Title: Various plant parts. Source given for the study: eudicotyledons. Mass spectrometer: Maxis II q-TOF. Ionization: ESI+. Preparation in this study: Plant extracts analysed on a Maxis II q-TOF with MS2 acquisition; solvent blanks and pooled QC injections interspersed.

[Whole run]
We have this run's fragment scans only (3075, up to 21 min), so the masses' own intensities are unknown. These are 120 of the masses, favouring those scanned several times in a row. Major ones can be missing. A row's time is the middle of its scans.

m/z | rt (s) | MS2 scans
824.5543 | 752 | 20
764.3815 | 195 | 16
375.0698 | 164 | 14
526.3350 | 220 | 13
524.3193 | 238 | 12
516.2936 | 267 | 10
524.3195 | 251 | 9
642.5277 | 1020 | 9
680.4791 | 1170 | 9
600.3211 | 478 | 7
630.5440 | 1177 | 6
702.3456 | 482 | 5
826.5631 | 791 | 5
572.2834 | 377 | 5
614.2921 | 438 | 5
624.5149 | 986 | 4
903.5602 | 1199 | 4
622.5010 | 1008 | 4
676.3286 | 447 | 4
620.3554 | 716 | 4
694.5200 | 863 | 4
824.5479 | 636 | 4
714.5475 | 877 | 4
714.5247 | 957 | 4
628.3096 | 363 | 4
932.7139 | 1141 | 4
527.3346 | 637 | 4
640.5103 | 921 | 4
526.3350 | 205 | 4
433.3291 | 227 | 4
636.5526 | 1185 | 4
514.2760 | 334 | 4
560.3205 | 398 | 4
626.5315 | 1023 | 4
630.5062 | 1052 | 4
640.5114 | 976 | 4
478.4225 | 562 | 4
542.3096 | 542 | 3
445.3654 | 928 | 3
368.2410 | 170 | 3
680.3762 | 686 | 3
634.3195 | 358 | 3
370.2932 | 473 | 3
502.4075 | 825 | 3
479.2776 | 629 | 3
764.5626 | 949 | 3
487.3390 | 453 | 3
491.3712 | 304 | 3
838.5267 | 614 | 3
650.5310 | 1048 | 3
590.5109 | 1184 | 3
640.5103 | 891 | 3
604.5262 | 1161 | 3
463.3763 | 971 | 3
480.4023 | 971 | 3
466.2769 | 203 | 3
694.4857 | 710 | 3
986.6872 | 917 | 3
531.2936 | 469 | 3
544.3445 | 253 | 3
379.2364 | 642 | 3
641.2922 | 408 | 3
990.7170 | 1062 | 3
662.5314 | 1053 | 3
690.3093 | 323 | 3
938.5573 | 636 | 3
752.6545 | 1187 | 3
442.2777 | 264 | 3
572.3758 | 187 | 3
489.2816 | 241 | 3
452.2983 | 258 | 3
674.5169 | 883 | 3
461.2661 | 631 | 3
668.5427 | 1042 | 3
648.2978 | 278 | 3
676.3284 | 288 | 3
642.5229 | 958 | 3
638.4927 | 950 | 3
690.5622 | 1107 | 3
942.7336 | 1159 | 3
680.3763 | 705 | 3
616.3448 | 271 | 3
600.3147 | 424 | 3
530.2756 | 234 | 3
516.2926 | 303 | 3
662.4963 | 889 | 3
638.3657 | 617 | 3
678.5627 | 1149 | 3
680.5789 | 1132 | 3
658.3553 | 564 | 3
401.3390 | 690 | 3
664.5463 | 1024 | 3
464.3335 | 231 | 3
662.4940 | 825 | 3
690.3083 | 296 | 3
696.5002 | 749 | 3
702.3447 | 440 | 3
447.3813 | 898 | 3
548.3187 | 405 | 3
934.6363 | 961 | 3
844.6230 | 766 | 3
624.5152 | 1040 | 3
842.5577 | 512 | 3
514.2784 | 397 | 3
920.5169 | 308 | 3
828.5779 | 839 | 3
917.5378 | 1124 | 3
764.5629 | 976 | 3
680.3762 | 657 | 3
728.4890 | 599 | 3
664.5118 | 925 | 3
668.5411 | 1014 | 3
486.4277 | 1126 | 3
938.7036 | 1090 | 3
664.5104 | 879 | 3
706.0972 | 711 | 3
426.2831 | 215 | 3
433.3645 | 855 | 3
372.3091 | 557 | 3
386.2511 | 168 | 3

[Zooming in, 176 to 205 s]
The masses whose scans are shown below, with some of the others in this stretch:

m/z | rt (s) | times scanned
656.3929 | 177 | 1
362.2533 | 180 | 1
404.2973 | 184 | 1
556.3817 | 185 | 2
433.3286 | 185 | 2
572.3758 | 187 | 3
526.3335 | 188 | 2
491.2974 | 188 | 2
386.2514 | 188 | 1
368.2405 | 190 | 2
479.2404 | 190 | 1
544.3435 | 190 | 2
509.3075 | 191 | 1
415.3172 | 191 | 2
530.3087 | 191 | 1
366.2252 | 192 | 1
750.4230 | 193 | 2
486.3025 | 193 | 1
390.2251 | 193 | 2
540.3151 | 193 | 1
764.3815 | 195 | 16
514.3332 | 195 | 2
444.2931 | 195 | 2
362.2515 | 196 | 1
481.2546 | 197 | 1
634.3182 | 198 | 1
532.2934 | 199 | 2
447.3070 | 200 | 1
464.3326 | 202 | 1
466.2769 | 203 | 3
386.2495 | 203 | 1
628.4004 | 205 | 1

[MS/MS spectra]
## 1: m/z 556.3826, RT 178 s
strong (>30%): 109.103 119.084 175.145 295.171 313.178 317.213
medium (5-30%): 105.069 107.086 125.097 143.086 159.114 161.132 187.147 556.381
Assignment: Best ion formula, uncertain: C30H54NO8+.

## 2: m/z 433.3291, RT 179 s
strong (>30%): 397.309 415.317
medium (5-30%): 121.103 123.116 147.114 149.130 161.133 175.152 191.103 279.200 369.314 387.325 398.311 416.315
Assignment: Best ion formula, uncertain: C27H45O4+. Another ion of the same compound would help confirm this.
Peak assignments: 415.317 C27H43O3+; 397.309 C27H41O2+; 387.325 C26H43O2+; 369.314 C26H41O+; 123.116 C9H15+

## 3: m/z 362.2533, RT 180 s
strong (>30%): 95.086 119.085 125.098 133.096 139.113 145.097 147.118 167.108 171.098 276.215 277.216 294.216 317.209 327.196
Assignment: Best ion formula, uncertain: C18H36NO6+. A better scan would help confirm this.

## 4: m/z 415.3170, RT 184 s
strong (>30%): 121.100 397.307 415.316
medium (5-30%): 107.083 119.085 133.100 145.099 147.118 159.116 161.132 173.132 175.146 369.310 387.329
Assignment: Composition C27H43O3+; not identified further. A better scan would help confirm this.

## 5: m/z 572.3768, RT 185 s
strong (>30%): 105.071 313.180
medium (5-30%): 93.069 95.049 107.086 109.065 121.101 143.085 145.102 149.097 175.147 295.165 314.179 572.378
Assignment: Fragments with one fitting formula: 143.085 C11H11+, 109.065 C7H9O+, 107.086 C8H11+, 93.069 C7H9+. No formula scored well. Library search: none.

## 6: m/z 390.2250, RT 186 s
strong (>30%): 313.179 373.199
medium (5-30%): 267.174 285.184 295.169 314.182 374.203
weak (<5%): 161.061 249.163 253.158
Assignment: C22H32NO5+; most likely C22H28O5 as [M+NH4]+. No structure assigned.
Peak assignments: 373.199 C22H29O5+; 313.179 C20H25O3+; 295.169 C20H23O2+; 285.184 C19H25O2+; 267.174 C19H23O+

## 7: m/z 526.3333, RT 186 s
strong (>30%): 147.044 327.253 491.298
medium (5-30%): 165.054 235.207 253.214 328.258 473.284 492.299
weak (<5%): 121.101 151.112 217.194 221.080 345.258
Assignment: C28H48NO8+; most likely C28H44O8 as [M+NH4]+. No structure assigned. Class: Fatty Acyls.
Peak assignments: 491.298 C28H43O7+; 327.253 C19H35O4+; 253.214 C16H29O2+; 221.080 C12H13O4+; 165.054 C9H9O3+; 147.044 C9H7O2+

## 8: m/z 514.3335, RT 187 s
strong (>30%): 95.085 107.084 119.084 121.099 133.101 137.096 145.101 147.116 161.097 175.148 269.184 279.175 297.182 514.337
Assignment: Best ion formula, uncertain: C27H48NO8+.

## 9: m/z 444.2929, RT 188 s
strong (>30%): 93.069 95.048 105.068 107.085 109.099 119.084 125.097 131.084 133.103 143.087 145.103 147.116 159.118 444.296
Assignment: Fragments with one fitting formula: 125.097 C8H13O+, 107.085 C8H11+, 93.069 C7H9+. No formula scored well. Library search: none.

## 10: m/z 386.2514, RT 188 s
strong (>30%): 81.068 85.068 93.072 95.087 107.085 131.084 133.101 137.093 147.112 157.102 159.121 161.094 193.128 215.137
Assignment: Composition C20H36NO6+; not identified further. Some main peaks are unassigned, so the spectrum may be mixed.

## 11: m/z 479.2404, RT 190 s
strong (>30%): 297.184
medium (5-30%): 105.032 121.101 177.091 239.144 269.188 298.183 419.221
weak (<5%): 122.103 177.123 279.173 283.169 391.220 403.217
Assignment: Composition C29H35O6+; not identified further. Class: Prenol lipids.
Peak assignments: 419.221 C27H31O4+; 297.184 C20H25O2+; 269.188 C19H25O+; 239.144 C17H19O+; 177.091 C11H13O2+

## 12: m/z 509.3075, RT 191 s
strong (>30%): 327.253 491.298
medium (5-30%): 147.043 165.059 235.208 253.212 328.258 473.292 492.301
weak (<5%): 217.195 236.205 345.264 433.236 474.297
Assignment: Elutes with scan 7, and together they fit one molecule, C28H44O8, as [M+NH4]+ there and [M+H]+ here. That would make the ion C28H45O8+.
Peak assignments: 491.298 C28H43O7+; 345.264 C19H37O5+; 327.253 C19H35O4+; 217.195 C16H25+; 147.043 C9H7O2+

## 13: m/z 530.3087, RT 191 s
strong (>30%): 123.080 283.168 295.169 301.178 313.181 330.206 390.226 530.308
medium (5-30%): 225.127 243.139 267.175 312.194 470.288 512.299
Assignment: Neutral losses: H2O to 512.299, C2H4O2 to 470.288. No formula scored well. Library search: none.

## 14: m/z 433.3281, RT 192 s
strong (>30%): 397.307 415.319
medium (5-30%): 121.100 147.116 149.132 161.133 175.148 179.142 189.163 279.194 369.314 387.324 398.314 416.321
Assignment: Composition C27H45O4+; not identified further.
Peak assignments: 415.319 C27H43O3+; 397.307 C27H41O2+; 387.324 C26H43O2+; 369.314 C26H41O+; 279.194 C17H27O3+; 189.163 C14H21+; 179.142 C12H19O+; 175.148 C13H19+; 149.132 C11H17+

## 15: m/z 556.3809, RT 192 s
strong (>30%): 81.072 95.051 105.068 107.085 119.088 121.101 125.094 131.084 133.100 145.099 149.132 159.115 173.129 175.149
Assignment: Fragments with one fitting formula: 149.132 C11H17+, 131.084 C10H11+, 107.085 C8H11+. No formula scored well. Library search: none.

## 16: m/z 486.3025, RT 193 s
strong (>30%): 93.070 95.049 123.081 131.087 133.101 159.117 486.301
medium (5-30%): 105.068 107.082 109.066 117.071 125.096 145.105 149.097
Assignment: Fragments with one fitting formula: 125.096 C8H13O+, 95.049 C6H7O+, 93.070 C7H9+. No formula scored well. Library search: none.

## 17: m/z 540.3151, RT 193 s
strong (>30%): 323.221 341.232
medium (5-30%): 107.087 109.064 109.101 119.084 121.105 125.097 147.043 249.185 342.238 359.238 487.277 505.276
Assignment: Fragments with one fitting formula: 119.084 C9H11+, 109.101 C8H13+. No formula scored well. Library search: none.

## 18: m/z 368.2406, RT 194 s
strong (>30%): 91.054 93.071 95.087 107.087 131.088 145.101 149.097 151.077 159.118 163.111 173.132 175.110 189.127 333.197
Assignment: Composition C20H34NO5+; not identified further.

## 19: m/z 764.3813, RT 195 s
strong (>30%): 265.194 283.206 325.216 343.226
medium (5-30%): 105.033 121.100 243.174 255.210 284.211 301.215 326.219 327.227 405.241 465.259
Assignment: C39H58NO14+; most likely C39H54O14 as [M+NH4]+. No structure assigned. Class: Prenol lipids.
Peak assignments: 405.241 C27H33O3+; 343.226 C22H31O3+; 325.216 C22H29O2+; 301.215 C20H29O2+; 283.206 C20H27O+; 265.194 C20H25+; 255.210 C19H27+; 243.174 C17H23O+; 105.033 C7H5O+

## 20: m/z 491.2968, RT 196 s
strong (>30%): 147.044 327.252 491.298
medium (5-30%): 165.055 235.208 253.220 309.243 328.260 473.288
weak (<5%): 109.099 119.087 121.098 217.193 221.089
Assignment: Elutes with scan 7, and the two masses fit one molecule, C28H44O8, as [M+NH4]+ there and [M+H-H2O]+ here. So this ion is probably C28H43O7+.
Peak assignments: 491.298 C28H43O7+ precursor; 473.288 C28H41O6+; 327.252 C19H35O4+; 309.243 C19H33O3+; 165.055 C9H9O3+; 147.044 C9H7O2+

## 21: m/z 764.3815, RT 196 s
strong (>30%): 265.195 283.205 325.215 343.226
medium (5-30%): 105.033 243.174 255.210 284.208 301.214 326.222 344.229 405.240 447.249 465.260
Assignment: C39H58NO14+; most likely C39H54O14 as [M+NH4]+. No structure assigned. Class: Prenol lipids.
Peak assignments: 465.260 C29H37O5+; 405.240 C27H33O3+; 343.226 C22H31O3+; 325.215 C22H29O2+; 301.214 C20H29O2+; 283.205 C20H27O+; 265.195 C20H25+; 255.210 C19H27+; 243.174 C17H23O+; 105.033 C7H5O+

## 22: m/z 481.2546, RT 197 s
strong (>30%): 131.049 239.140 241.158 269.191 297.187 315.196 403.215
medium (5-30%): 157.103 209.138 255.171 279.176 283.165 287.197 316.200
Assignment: Composition C29H37O6+; not identified further. A better scan would help confirm this.

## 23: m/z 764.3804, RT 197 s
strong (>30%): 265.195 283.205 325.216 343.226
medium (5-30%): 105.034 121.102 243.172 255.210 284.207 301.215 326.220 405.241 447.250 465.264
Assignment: C39H58NO14+; most likely C39H54O14 as [M+NH4]+. No structure assigned. Class: Prenol lipids.
Peak assignments: 465.264 C29H37O5+; 447.250 C29H35O4+; 405.241 C27H33O3+; 343.226 C22H31O3+; 325.216 C22H29O2+; 301.215 C20H29O2+; 283.205 C20H27O+; 265.195 C20H25+; 255.210 C19H27+

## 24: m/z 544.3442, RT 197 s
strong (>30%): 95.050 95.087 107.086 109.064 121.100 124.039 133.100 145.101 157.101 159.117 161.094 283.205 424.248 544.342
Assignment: Composition C28H50NO9+; not identified further.
Peak assignments: 544.342 C28H50NO9+ precursor; 283.205 C20H27O+; 157.101 C12H13+; 124.039 C6H6NO2+; 109.064 C7H9O+; 107.086 C8H11+

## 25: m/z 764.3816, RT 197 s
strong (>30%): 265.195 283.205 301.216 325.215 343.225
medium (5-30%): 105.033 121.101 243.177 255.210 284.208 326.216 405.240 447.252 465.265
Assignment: C39H58NO14+; most likely C39H54O14 as [M+NH4]+. No structure assigned. Class: Prenol lipids.
Peak assignments: 465.265 C29H37O5+; 447.252 C29H35O4+; 405.240 C27H33O3+; 343.225 C22H31O3+; 325.215 C22H29O2+; 301.216 C20H29O2+; 283.205 C20H27O+; 265.195 C20H25+; 255.210 C19H27+; 105.033 C7H5O+

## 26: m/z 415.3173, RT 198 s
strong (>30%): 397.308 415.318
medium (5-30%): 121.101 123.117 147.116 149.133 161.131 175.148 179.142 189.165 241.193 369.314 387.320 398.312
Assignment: Composition C27H43O3+; not identified further.
Peak assignments: 415.318 C27H43O3+ precursor; 397.308 C27H41O2+; 369.314 C26H41O+; 179.142 C12H19O+; 175.148 C13H19+; 149.133 C11H17+; 123.117 C9H15+

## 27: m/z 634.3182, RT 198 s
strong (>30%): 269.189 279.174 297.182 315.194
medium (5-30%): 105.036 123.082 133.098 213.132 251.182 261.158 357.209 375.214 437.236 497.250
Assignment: C33H48NO11+; most likely C33H44O11 as [M+NH4]+. No structure assigned.
Peak assignments: 497.250 C29H37O7+; 437.236 C20H37O10+; 375.214 C22H31O5+; 357.209 C15H33O9+; 315.194 C20H27O3+; 279.174 C20H23O+; 269.189 C19H25O+

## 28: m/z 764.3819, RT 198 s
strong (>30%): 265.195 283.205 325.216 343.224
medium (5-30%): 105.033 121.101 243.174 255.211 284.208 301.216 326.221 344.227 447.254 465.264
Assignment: C39H58NO14+; most likely C39H54O14 as [M+NH4]+. No structure assigned. Class: Prenol lipids.
Peak assignments: 465.264 C29H37O5+; 447.254 C29H35O4+; 343.224 C22H31O3+; 325.216 C22H29O2+; 301.216 C20H29O2+; 283.205 C20H27O+; 265.195 C20H25+; 255.211 C19H27+; 243.174 C17H23O+; 105.033 C7H5O+

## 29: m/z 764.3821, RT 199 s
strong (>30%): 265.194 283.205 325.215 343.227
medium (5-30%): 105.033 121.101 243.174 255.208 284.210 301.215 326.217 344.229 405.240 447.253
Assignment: C39H58NO14+; most likely C39H54O14 as [M+NH4]+. No structure assigned. Class: Prenol lipids.
Peak assignments: 447.253 C29H35O4+; 405.240 C27H33O3+; 343.227 C22H31O3+; 325.215 C22H29O2+; 301.215 C20H29O2+; 283.205 C20H27O+; 265.194 C20H25+; 243.174 C17H23O+; 105.033 C7H5O+

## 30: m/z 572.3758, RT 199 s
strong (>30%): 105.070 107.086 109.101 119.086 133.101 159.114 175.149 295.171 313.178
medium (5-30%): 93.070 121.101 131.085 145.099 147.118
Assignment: C30H54NO9+; most likely C30H50O9 as [M+NH4]+. No structure assigned.
Peak assignments: 313.178 C20H25O3+; 175.149 C13H19+; 131.085 C10H11+; 119.086 C9H11+; 109.101 C8H13+; 107.086 C8H11+; 105.070 C8H9+; 93.070 C7H9+

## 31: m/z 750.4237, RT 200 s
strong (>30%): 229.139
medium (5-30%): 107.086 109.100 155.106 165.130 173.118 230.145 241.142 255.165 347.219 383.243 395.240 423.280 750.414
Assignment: Fragments with one fitting formula: 109.100 C8H13+, 107.086 C8H11+. No formula scored well. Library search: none.

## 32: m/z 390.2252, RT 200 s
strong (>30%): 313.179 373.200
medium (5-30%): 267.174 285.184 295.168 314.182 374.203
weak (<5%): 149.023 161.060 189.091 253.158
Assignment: C22H32NO5+; most likely C22H28O5 as [M+NH4]+. No structure assigned.
Peak assignments: 373.200 C22H29O5+; 313.179 C20H25O3+; 295.168 C20H23O2+; 285.184 C19H25O2+; 267.174 C19H23O+

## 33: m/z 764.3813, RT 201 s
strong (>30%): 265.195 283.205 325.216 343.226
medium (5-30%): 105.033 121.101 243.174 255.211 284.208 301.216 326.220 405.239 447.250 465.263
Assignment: C39H58NO14+; most likely C39H54O14 as [M+NH4]+. No structure assigned. Class: Prenol lipids.
Peak assignments: 465.263 C29H37O5+; 447.250 C29H35O4+; 405.239 C27H33O3+; 343.226 C22H31O3+; 325.216 C22H29O2+; 301.216 C20H29O2+; 283.205 C20H27O+; 265.195 C20H25+; 255.211 C19H27+; 243.174 C17H23O+; 105.033 C7H5O+

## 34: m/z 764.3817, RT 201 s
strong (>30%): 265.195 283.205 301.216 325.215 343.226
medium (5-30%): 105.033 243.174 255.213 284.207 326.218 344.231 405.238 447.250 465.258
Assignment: C39H58NO14+; most likely C39H54O14 as [M+NH4]+. No structure assigned. Class: Prenol lipids.
Peak assignments: 447.250 C29H35O4+; 343.226 C22H31O3+; 325.215 C22H29O2+; 301.216 C20H29O2+; 283.205 C20H27O+; 265.195 C20H25+; 243.174 C17H23O+; 105.033 C7H5O+

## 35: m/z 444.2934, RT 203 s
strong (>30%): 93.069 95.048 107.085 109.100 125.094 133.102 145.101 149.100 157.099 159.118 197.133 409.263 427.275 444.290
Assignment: Fragments with one fitting formula: 109.100 C8H13+, 107.085 C8H11+, 93.069 C7H9+. No formula scored well. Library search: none.

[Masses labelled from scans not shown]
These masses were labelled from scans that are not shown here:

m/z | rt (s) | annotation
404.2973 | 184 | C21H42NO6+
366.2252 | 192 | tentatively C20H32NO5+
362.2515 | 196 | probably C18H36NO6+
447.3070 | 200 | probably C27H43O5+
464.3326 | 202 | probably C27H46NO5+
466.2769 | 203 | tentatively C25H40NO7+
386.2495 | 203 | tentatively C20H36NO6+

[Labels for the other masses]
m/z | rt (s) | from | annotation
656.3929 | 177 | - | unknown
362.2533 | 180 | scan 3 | tentatively C18H36NO6+
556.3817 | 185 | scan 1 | tentatively C30H54NO8+
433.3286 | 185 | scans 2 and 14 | tentatively C27H45O4+
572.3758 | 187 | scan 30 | probably C30H50O9 [M+NH4]+
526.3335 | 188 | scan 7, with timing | probably [M+NH4]+ of the molecule that gives 509.3075 (C28H44O8)
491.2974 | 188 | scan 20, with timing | probably [M+H-H2O]+ of the molecule that gives 509.3075 (C28H44O8)
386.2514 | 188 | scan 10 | probably C20H36NO6+ (the spectrum may be mixed)
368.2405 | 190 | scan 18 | probably C20H34NO5+
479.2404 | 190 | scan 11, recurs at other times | C29H35O6+ (perhaps background, or a peak's tail)
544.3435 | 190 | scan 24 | C28H50NO9+
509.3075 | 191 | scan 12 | probably C28H44O8 [M+H]+
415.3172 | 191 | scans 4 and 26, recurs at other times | probably C27H43O3+ (perhaps background, or a peak's tail)
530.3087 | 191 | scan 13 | unknown
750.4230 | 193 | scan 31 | unknown
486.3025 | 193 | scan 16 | unknown
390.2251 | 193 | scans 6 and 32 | probably C22H28O5 [M+NH4]+
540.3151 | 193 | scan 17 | unknown
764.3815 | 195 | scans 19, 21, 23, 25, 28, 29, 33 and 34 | probably C39H54O14 [M+NH4]+
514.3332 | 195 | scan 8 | tentatively C27H48NO8+
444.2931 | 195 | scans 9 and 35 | unknown
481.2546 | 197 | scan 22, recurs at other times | probably C29H37O6+ (perhaps background, or a peak's tail)
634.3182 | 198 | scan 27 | probably C33H44O11 [M+NH4]+
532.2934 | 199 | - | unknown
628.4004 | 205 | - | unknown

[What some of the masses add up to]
- At 191 s, 3 masses probably come from one molecule, C28H44O8: 509.3075 [M+H]+, 526.3335 [M+NH4]+ and 491.2974 [M+H-H2O]+.